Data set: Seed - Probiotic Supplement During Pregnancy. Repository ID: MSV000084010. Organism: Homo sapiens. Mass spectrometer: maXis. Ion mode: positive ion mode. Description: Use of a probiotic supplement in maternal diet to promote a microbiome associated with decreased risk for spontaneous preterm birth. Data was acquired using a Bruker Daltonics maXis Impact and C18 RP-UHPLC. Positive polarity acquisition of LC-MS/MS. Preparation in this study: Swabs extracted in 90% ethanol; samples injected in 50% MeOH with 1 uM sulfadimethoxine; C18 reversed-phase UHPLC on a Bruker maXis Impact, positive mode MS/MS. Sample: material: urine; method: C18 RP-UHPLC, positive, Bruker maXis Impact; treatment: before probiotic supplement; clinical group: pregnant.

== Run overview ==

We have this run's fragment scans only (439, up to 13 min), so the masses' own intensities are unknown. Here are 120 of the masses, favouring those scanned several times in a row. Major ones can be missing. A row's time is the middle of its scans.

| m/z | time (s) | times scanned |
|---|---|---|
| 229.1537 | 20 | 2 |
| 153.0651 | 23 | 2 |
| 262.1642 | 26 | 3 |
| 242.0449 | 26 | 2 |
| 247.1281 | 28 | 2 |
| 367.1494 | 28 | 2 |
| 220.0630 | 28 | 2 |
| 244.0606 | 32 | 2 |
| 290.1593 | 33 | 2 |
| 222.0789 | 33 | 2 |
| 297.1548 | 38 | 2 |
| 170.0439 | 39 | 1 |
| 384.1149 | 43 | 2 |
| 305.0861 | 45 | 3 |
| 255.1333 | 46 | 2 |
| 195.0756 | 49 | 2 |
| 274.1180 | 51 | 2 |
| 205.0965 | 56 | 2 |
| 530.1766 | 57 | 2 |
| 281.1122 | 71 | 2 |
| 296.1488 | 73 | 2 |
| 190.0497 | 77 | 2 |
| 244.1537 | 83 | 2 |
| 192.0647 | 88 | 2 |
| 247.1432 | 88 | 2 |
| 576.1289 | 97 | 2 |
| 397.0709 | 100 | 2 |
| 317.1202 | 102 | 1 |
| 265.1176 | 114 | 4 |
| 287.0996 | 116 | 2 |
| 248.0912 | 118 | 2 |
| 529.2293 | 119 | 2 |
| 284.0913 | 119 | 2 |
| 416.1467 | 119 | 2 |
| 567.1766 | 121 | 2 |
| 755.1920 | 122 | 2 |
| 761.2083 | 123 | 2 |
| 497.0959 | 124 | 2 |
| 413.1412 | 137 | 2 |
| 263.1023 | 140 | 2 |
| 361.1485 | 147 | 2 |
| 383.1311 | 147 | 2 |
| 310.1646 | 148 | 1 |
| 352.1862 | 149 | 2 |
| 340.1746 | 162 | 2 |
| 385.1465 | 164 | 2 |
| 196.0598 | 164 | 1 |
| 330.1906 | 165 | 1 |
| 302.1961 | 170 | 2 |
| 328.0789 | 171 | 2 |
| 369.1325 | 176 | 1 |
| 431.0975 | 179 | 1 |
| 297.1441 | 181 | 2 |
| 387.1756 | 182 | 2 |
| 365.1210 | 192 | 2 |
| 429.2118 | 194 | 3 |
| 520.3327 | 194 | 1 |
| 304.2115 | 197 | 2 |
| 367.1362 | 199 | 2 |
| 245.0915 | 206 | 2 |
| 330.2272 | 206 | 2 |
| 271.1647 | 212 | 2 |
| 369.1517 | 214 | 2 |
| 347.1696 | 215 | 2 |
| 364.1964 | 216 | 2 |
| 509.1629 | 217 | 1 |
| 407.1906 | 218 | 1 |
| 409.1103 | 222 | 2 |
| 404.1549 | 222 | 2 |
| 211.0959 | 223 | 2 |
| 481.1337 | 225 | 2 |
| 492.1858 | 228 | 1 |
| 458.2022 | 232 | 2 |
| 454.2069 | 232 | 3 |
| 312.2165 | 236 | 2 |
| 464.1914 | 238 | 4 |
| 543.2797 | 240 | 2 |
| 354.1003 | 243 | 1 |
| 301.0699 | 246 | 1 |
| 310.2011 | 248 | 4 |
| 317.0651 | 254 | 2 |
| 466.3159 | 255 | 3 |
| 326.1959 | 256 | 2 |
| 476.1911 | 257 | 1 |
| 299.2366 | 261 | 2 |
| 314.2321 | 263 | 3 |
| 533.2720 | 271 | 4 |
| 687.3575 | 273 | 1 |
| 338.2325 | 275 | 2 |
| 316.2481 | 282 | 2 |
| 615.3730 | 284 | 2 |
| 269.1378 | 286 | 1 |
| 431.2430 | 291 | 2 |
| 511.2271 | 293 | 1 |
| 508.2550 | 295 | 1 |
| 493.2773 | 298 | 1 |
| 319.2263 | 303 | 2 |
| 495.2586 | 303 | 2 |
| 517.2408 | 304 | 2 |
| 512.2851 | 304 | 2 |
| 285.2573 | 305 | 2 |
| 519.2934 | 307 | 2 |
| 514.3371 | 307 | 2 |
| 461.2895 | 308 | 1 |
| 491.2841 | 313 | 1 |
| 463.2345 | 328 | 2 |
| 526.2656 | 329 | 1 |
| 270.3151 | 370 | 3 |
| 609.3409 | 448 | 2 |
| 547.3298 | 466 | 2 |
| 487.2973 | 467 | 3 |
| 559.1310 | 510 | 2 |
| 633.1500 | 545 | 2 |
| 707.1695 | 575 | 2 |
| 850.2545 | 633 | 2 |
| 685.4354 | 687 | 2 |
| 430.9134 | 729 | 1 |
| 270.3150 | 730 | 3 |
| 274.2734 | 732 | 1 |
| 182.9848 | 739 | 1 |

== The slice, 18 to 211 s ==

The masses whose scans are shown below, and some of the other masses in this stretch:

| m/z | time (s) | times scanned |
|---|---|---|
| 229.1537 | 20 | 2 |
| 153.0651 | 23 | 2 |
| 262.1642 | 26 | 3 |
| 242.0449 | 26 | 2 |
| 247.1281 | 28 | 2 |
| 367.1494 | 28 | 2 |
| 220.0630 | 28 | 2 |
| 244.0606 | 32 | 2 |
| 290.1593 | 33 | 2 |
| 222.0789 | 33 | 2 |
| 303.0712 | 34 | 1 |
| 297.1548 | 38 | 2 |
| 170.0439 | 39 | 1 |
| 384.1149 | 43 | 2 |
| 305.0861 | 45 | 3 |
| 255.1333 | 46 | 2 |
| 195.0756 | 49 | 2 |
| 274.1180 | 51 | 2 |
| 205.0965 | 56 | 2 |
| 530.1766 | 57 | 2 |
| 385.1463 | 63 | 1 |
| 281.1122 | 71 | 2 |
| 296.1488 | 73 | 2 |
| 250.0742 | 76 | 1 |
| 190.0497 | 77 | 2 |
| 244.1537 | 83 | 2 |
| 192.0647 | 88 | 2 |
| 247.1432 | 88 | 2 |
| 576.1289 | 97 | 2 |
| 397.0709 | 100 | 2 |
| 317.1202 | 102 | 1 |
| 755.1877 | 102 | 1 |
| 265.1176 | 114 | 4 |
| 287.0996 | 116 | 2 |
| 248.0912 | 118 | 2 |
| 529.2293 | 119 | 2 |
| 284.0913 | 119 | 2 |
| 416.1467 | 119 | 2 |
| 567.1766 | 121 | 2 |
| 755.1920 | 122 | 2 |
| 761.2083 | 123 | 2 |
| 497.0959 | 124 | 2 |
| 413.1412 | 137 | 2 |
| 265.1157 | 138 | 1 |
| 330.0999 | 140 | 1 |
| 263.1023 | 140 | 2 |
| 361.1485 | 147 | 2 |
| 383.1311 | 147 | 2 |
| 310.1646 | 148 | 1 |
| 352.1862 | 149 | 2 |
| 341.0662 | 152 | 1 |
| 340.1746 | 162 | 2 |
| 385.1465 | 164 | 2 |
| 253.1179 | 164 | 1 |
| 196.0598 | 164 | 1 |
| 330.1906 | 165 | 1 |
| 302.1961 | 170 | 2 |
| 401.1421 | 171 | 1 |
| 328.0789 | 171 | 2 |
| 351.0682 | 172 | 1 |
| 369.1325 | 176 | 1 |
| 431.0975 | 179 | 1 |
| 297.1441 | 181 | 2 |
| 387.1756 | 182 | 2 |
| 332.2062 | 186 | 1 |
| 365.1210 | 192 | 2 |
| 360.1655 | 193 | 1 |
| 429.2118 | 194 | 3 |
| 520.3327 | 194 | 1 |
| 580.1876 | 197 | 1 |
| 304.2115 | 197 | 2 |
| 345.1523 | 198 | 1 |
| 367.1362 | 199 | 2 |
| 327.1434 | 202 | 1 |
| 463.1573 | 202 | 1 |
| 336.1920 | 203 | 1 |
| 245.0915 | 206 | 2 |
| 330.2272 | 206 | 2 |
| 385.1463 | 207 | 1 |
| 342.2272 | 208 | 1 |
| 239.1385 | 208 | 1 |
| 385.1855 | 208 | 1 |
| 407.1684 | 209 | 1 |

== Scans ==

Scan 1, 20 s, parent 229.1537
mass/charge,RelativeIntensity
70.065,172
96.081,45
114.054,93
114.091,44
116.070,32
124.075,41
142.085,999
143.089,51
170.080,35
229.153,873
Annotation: Ion formula C11H21N2O3+; adduct and structure open. Confidence 0.99.
Annotated peaks:
70.065: C4H8N+ (loss of C7H13NO3)
96.081: C6H10N+ (loss of C5H11NO3)
114.054: C5H8NO2+ (loss of C6H13NO)
114.091: C6H12NO+ (loss of C5H9NO2)
124.075: C7H10NO+ (loss of C4H11NO2)
142.085: C7H12NO2+ (loss of C4H9NO)
229.153: C11H21N2O3+ (precursor)

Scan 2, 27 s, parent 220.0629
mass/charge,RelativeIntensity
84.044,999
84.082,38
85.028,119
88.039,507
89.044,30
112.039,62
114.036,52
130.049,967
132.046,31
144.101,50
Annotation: C8H14NO4S+; most likely C8H13NO4S as [M+H]+. No structure assigned. Confidence 0.97. Class: Carboxylic acids and derivatives.
Annotated peaks:
84.044: C4H6NO+ (loss of C4H8O3S)
85.028: C4H5O2+ (loss of C4H9NO2S)
88.039: C3H6NO2+ (loss of C5H8O2S)
112.039: C5H6NO2+ (loss of C3H8O2S)
114.036: C5H8NS+ (loss of C3H6O4)
130.049: C5H8NO3+ (loss of C3H6OS)
144.101: C7H14NO2+ (loss of CO2S)

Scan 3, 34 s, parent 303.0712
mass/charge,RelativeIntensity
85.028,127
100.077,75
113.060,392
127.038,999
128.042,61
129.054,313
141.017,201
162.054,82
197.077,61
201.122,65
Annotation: Tentative composition C12H15O9+. Confidence 0.66.
Annotated peaks:
85.028: C4H5O2+
127.038: C6H7O3+ (loss of C6H8O6)
129.054: C6H9O3+ (loss of C6H6O6)
141.017: C6H5O4+ (loss of C6H10O5)

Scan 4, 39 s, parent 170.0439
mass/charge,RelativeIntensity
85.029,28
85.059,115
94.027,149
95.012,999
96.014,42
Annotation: Ion formula C7H8NO4+; adduct and structure open. Confidence 0.98.
Annotated peaks:
95.012: C5H3O2+ (loss of C2H5NO2)

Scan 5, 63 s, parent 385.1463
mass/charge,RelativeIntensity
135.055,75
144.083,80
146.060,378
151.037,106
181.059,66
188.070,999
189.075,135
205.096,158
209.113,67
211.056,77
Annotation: Formula: undetermined. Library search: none.

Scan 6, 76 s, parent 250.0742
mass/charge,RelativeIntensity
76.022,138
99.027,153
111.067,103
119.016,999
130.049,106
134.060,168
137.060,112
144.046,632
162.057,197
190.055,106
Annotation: C9H16NO5S+; most likely C9H15NO5S as [M+H]+. No structure assigned. Confidence 0.99. Class: Carboxylic acids and derivatives.
Annotated peaks:
76.022: C2H6NS+ (loss of C7H10O5)
99.027: C5H7S+ (loss of C4H9NO5)
119.016: C4H7O2S+ (loss of C5H9NO3)
130.049: C5H8NO3+ (loss of C4H8O2S)
134.060: C8H8NO+
137.060: C8H9O2+
144.046: C6H10NOS+ (loss of C3H6O4)
Structure candidates for C9H15NO5S [M+H]+, most likely first:
CC(=O)NC(CSCC(C)C(=O)O)C(=O)O (0.26)
2-(2-acetamido-2-carboxyethyl)sulfanylbutanoic acid, CCC(SCC(NC(C)=O)C(=O)O)C(=O)O (0.03)
CC(=O)NC(CSCCCC(=O)O)C(=O)O (in silico) (0.03)
something else (0.68)

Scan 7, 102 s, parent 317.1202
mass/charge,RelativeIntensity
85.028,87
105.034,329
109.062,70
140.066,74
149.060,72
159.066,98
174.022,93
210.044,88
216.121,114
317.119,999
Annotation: Low-mass fragments fit 85.028 C4H5O2+. Formula: undetermined. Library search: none.

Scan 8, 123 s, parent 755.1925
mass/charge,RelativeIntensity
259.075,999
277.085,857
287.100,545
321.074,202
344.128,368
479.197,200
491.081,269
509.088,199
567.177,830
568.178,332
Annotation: Tentative formulas, best first: C35H35N2O17+ 0.22. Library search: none.

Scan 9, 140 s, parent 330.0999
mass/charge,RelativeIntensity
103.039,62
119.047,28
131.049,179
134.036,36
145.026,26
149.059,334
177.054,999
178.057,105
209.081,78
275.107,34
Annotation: Tentative composition C14H20NO6S+. Confidence 0.77.
Annotated peaks:
103.039: C4H7O3+
131.049: C9H7O+ (loss of C5H13NO5S)
149.059: C9H9O2+ (loss of C5H11NO4S)
177.054: C10H9O3+ (loss of C4H11NO3S)
209.081: C11H13O4+ (loss of C3H7NO2S)

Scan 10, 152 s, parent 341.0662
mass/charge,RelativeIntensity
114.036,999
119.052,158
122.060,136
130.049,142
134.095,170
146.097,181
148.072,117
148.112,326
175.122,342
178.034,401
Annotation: C11H21N2O4S3+; most likely C11H20N2O4S3 as [M+H]+. No structure assigned. Confidence 0.96. Class: Carboxylic acids and derivatives.
Annotated peaks:
114.036: C5H8NS+
119.052: C5H11OS+
122.060: C7H8NO+
130.049: C5H8NO3+
148.112: C10H14N+
175.122: C11H15N2+
178.034: C6H12NOS2+ (loss of C5H9NO3S)
Structure candidates for C11H20N2O4S3 [M+H]+, most likely first:
Thujan-3-ol, CC(=O)NC(CSC(S)=NCCCC[S+](C)[O-])C(=O)O (0.49)
something else (0.51)

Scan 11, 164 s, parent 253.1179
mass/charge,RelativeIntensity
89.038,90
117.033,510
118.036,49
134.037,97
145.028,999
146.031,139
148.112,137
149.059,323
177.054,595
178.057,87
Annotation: Tentative composition C12H17N2O4+. Confidence 0.76.
Annotated peaks:
89.038: C7H5+ (loss of C5H12N2O4)
117.033: C8H5O+ (loss of C4H12N2O3)
145.028: C9H5O2+
148.112: C10H14N+ (loss of C2H3NO4)
149.059: C9H9O2+ (loss of C3H8N2O2)
177.054: C10H9O3+ (loss of C2H8N2O)

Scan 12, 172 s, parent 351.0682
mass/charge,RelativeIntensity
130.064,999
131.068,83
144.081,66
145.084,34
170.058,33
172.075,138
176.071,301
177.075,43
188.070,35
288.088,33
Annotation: Low-mass fragments fit 144.081 C10H10N+, 130.064 C9H8N+. Possible markers: 130.064 (indole methylene). Formula: undetermined. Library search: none.

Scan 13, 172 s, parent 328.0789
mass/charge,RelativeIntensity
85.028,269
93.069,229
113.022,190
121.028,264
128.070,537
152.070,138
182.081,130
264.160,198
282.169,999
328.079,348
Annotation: Low-mass fragments fit 152.070 C8H10NO2+, 113.022 C5H5O3+, 93.069 C7H9+, 85.028 C4H5O2+. Formula: undetermined. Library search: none.

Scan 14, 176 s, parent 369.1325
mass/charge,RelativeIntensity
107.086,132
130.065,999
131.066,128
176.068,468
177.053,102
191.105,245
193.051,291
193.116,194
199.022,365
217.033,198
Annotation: Low-mass fragments fit 130.065 C9H8N+, 107.086 C8H11+. Possible markers: 130.065 (indole methylene). Formula: undetermined. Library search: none.

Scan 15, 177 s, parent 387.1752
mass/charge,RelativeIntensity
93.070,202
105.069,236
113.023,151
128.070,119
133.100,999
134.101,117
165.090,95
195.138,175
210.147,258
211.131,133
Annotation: Low-mass fragments fit 133.100 C10H13+, 113.023 C5H5O3+, 105.069 C8H9+, 93.070 C7H9+. Formula: undetermined. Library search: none.

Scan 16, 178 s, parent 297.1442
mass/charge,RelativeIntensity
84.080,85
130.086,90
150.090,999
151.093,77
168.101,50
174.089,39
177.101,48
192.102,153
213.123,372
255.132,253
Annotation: C14H21N2O5+; most likely C14H20N2O5 as [M+H]+. No structure assigned. Confidence 0.83. Class: Carboxylic acids and derivatives.
Annotated peaks:
84.080: C5H10N+
130.086: C6H12NO2+ (loss of C8H9NO3)
150.090: C9H12NO+ (loss of C5H9NO4)
168.101: C9H14NO2+ (loss of C5H7NO3)
213.123: C10H17N2O3+ (loss of C4H4O2)
255.132: C12H19N2O4+ (loss of C2H2O)

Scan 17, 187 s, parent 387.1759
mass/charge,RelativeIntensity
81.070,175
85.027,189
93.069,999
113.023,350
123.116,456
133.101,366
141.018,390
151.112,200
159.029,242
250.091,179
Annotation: Low-mass fragments fit 151.112 C10H15O+, 133.101 C10H13+, 123.116 C9H15+, 113.023 C5H5O3+, 93.069 C7H9+, 85.027 C4H5O2+, 81.070 C6H9+. Tentative formulas, best first: C17H27N2O8+ 0.31. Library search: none.

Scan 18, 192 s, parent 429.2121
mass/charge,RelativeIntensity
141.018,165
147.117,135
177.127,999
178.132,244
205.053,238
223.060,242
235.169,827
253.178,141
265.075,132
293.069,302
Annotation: Tentative composition C21H33O9+. Confidence 0.71.
Annotated peaks:
141.018: C6H5O4+
177.127: C12H17O+
223.060: C11H11O5+
235.169: C15H23O2+ (loss of C6H10O7)
253.178: C15H25O3+ (loss of C6H8O6)

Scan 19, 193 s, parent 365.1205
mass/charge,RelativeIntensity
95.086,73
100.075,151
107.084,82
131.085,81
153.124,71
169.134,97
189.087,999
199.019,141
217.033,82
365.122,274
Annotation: C16H22NaO8+; most likely C16H22O8 as [M+Na]+. No structure assigned. Confidence 0.95.
Annotated peaks:
95.086: C7H11+
107.084: C8H11+
131.085: C10H11+
153.124: C8H18NaO+
189.087: C10H14NaO2+ (loss of C6H8O6)
217.033: C8H9O7+ (loss of C8H13NaO)
365.122: C16H22NaO8+ (precursor)

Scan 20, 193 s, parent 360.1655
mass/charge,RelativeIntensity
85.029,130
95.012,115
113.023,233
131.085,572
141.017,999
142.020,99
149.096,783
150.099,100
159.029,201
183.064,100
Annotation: Comes out with scan 19, and the two masses fit one molecule, C16H22O8, as [M+Na]+ there and [M+NH4]+ here. So this ion is probably C16H26NO8+.
Annotated peaks:
85.029: C4H5O2+
95.012: C5H3O2+
113.023: C5H5O3+
131.085: C10H11+
141.017: C6H5O4+
149.096: C10H13O+
159.029: C6H7O5+
183.064: C9H11O4+ (loss of C7H15NO4)

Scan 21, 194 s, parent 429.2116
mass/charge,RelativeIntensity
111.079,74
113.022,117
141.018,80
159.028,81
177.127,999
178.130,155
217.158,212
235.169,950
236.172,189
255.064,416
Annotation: C21H33O9+; most likely C21H32O9 as [M+H]+. No structure assigned. Confidence 0.95.
Annotated peaks:
111.079: C7H11O+
113.022: C5H5O3+
141.018: C6H5O4+
159.028: C6H7O5+
177.127: C12H17O+
217.158: C15H21O+
235.169: C15H23O2+ (loss of C6H10O7)

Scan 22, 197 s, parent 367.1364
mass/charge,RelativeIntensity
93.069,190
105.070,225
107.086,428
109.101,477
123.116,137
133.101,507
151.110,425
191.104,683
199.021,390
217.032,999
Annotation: Tentative composition C16H24NaO8+. Confidence 0.82.
Annotated peaks:
93.069: C7H9+
105.070: C8H9+
107.086: C8H11+
109.101: C8H13+
123.116: C9H15+
133.101: C10H13+
191.104: C10H16NaO2+ (loss of C6H8O6)
199.021: C6H8NaO6+ (loss of C10H16O2)
217.032: C6H10NaO7+ (loss of C10H14O)

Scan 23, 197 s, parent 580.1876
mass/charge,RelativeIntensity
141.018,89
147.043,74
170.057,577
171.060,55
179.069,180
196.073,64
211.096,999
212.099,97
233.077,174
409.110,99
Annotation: Formula: undetermined. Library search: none.

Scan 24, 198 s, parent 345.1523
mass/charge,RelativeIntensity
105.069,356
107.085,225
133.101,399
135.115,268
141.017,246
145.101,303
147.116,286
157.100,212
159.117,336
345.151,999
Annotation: C16H25O8+; most likely C16H24O8 as [M+H]+. No structure assigned. This ion alone may not settle the call. Confidence 0.79.
Annotated peaks:
105.069: C8H9+
107.085: C8H11+
133.101: C10H13+
141.017: C6H5O4+
145.101: C11H13+
147.116: C11H15+ (loss of C5H10O8)
157.100: C12H13+
345.151: C16H25O8+ (precursor)

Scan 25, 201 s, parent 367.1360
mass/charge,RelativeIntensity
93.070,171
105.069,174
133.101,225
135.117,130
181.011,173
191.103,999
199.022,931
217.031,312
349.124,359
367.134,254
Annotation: C16H24NaO8+; most likely C16H24O8 as [M+Na]+. No structure assigned. Confidence 0.97.
Annotated peaks:
93.070: C7H9+
105.069: C8H9+
133.101: C10H13+
135.117: C10H15+
181.011: C6H6NaO5+ (loss of C10H18O3)
191.103: C10H16NaO2+ (loss of C6H8O6)
199.022: C6H8NaO6+ (loss of C10H16O2)
217.031: C6H10NaO7+ (loss of C10H14O)
349.124: C16H22NaO7+ (loss of H2O)
367.134: C16H24NaO8+ (precursor)

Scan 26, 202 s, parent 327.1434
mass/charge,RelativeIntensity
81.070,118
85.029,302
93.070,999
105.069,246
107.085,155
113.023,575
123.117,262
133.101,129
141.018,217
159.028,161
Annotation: C16H23O7+; most likely C16H22O7 as [M+H]+. No structure assigned. Confidence 0.77.
Annotated peaks:
81.070: C6H9+
93.070: C7H9+
105.069: C8H9+
107.085: C8H11+
113.023: C5H5O3+
123.117: C9H15+
133.101: C10H13+ (loss of C6H10O7)
141.018: C6H5O4+ (loss of C10H18O3)
159.028: C6H7O5+ (loss of C10H16O2)

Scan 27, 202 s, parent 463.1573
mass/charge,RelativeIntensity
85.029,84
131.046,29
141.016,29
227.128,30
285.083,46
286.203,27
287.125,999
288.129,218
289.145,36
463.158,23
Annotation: C21H28NaO10+; most likely C21H28O10 as [M+Na]+. No structure assigned. This ion alone may not settle the call. Confidence 0.88.
Annotated peaks:
85.029: C4H5O2+
287.125: C15H20NaO4+ (loss of C6H8O6)
463.158: C21H28NaO10+ (precursor)

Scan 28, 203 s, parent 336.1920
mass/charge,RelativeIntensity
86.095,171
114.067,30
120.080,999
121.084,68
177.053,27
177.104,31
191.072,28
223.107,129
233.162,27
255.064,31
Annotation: C17H26N3O4+; most likely C17H25N3O4 as [M+H]+. No structure assigned. Confidence 0.97.
Annotated peaks:
120.080: C8H10N+
223.107: C11H15N2O3+ (loss of C6H11NO)
Structure candidates for C17H25N3O4 [M+H]+, most likely first:
Phe-Leu-Gly, CC(C)CC(NC(=O)C(N)Cc1ccccc1)C(=O)NCC(=O)O (0.11)
Phe-Ile-Gly, CCC(C)C(NC(=O)C(N)Cc1ccccc1)C(=O)NCC(=O)O (0.10)
something else (0.79)

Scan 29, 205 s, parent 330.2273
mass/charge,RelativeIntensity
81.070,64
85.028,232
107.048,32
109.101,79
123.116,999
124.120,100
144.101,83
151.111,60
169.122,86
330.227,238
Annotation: Ion formula C17H32NO5+; adduct and structure open. Confidence 0.98. Class: Fatty Acyls. A better scan would help confirm this.
Annotated peaks:
81.070: C6H9+
85.028: C4H5O2+
109.101: C8H13+
123.116: C9H15+
144.101: C7H14NO2+ (loss of C10H18O3)
151.111: C10H15O+ (loss of C7H17NO4)
169.122: C10H17O2+ (loss of C7H15NO3)
330.227: C17H32NO5+ (precursor)

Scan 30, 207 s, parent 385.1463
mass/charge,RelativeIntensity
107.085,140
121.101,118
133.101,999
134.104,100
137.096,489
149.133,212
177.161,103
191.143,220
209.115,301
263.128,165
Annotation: Tentative composition C16H26NaO9+. Confidence 0.54.
Annotated peaks:
107.085: C8H11+
121.101: C9H13+
133.101: C10H13+
137.096: C9H13O+
191.143: C13H19O+ (loss of C3H7NaO8)
209.115: C10H18NaO3+ (loss of C6H8O6)
263.128: C15H19O4+

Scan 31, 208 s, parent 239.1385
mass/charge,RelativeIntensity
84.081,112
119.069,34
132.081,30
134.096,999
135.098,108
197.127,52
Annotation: C12H19N2O3+; most likely C12H18N2O3 as [M+H]+. No structure assigned. Confidence 0.97. Class: Carboxylic acids and derivatives.
Annotated peaks:
84.081: C5H10N+ (loss of C7H9NO3)
134.096: C9H12N+ (loss of C3H7NO3)
197.127: C10H17N2O2+ (loss of C2H2O)
Structure candidates for C12H18N2O3 [M+H]+, most likely first:
CC(=O)NC(CCCCn1cccc1)C(=O)O (in silico) (0.21)
something else (0.79)

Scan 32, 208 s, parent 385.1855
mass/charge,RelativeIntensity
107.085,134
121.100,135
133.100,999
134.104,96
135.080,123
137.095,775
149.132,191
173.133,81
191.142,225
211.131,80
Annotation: C19H29O8+; most likely C19H28O8 as [M+H]+. No structure assigned. Confidence 0.90. Class: Fatty Acyls.
Annotated peaks:
107.085: C8H11+
121.100: C9H13+
133.100: C10H13+
135.080: C9H11O+
137.095: C9H13O+
149.132: C11H17+
173.133: C13H17+
191.142: C13H19O+ (loss of C6H10O7)
Structure candidates for C19H28O8 [M+H]+, most likely first:
CC1=CC(=O)CC(C)(C)C1C=CC(C)OC1OC(C(=O)O)C(O)C(O)C1O (in silico) (0.13)
something else (0.87)

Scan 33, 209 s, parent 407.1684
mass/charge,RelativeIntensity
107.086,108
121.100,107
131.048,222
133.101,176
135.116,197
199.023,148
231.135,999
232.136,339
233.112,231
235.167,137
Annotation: Appears at about the same time as scan 32, and the two masses fit one molecule, C19H28O8, as [M+H]+ there and [M+Na]+ here. The ion is then C19H28NaO8+.
Annotated peaks:
107.086: C8H11+
121.100: C9H13+
131.048: C9H7O+
133.101: C10H13+
135.116: C10H15+
199.023: C8H7O6+
231.135: C13H20NaO2+ (loss of C6H8O6)
235.167: C13H24NaO2+ (loss of C6H4O6)

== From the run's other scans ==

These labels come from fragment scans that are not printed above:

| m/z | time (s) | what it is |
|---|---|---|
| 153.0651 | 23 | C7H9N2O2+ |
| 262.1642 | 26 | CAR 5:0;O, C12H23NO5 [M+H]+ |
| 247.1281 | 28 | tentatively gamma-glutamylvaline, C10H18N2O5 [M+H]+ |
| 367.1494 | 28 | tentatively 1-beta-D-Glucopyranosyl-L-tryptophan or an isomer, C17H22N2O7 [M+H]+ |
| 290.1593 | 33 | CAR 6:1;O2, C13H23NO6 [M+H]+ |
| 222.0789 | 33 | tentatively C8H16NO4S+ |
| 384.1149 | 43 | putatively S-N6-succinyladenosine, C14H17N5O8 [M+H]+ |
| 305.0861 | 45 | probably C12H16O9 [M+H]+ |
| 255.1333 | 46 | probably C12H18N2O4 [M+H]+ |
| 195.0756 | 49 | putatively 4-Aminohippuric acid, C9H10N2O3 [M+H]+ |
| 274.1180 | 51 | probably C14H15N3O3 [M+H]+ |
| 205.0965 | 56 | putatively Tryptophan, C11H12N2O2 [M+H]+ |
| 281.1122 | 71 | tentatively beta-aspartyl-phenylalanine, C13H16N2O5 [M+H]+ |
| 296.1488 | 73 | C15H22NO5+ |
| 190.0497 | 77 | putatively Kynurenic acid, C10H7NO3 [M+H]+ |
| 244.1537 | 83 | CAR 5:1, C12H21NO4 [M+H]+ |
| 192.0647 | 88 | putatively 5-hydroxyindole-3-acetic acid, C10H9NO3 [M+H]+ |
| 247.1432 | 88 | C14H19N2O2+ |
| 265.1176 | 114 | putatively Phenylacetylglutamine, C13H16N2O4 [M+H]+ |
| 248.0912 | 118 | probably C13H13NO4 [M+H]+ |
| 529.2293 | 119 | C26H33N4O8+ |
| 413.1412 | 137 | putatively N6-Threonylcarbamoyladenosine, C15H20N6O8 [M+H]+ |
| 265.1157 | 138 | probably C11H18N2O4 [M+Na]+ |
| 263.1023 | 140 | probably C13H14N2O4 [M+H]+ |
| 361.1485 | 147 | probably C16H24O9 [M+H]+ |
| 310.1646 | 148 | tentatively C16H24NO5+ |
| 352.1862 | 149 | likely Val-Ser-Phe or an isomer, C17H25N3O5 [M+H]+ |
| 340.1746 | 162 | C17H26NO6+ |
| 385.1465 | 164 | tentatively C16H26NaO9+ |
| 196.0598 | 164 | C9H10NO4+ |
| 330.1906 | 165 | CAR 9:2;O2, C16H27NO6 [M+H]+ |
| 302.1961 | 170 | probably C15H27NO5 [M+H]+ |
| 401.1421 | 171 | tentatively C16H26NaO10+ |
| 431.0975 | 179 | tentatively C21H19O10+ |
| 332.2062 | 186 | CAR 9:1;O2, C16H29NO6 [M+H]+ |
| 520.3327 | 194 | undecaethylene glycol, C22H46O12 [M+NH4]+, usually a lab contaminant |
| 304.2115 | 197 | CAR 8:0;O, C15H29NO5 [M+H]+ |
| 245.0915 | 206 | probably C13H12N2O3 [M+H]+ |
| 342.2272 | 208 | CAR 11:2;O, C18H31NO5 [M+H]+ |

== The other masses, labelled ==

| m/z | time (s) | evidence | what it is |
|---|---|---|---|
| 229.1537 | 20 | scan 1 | C11H21N2O3+ |
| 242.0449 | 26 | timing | probably [M+Na]+ of the molecule that gives 220.0630 (C8H13NO4S) |
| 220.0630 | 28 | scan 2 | probably C8H13NO4S [M+H]+ |
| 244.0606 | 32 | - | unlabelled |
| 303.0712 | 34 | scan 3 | tentatively C12H15O9+ |
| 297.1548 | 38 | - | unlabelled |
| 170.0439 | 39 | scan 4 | C7H8NO4+ |
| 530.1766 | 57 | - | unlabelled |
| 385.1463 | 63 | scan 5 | unlabelled |
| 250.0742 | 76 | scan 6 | probably C9H15NO5S [M+H]+ |
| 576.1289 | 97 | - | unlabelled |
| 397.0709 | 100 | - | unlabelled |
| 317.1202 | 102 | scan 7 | unlabelled |
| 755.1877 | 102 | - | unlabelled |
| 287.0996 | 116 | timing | probably [M+Na]+ of the molecule that gives 265.1176 (putatively Phenylacetylglutamine) |
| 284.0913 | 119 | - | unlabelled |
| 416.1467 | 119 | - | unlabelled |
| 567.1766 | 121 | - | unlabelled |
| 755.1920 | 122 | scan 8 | unlabelled |
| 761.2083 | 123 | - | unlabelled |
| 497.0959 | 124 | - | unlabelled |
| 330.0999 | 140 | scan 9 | tentatively C14H20NO6S+ |
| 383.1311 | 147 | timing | probably [M+Na]+ of the molecule that gives 361.1485 (C16H24O9) |
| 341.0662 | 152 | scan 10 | probably C11H20N2O4S3 [M+H]+ |
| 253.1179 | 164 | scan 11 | tentatively C12H17N2O4+ |
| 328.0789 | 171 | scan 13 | unlabelled |
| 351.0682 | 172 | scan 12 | unlabelled |
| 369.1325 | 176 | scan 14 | unlabelled |
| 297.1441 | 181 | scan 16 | probably C14H20N2O5 [M+H]+ |
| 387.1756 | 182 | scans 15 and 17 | unlabelled |
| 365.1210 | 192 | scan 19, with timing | probably [M+Na]+ of the molecule that gives 360.1655 (C16H22O8) |
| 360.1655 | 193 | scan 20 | probably C16H22O8 [M+NH4]+ |
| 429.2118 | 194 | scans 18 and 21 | probably C21H32O9 [M+H]+ |
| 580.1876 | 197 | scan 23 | unlabelled |
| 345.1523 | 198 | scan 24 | probably C16H24O8 [M+H]+ |
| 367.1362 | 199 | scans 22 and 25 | probably C16H24O8 [M+Na]+ |
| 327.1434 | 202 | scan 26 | probably C16H22O7 [M+H]+ |
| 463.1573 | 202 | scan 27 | probably C21H28O10 [M+Na]+ |
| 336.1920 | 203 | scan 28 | probably C17H25N3O4 [M+H]+ |
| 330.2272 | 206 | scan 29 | probably C17H32NO5+ |
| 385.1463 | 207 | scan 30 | tentatively C16H26NaO9+ |
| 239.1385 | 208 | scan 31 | probably C12H18N2O3 [M+H]+ |
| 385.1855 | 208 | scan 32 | probably C19H28O8 [M+H]+ |
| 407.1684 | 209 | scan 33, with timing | probably [M+Na]+ of the molecule that gives 385.1855 (C19H28O8) |

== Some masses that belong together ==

- At 28 s, 2 masses probably come from one molecule, C8H13NO4S: 220.0630 [M+H]+ and 242.0449 [M+Na]+.
- At 114 s, 2 masses probably come from one molecule, putatively Phenylacetylglutamine (C13H16N2O4): 265.1176 [M+H]+ and 287.0996 [M+Na]+.
- At 147 s, 2 masses probably come from one molecule, C16H24O9: 361.1485 [M+H]+ and 383.1311 [M+Na]+.
- At 193 s, 2 masses probably come from one molecule, C16H22O8: 360.1655 [M+NH4]+ and 365.1210 [M+Na]+.
- At 208 s, 2 masses probably come from one molecule, C19H28O8: 385.1855 [M+H]+ and 407.1684 [M+Na]+.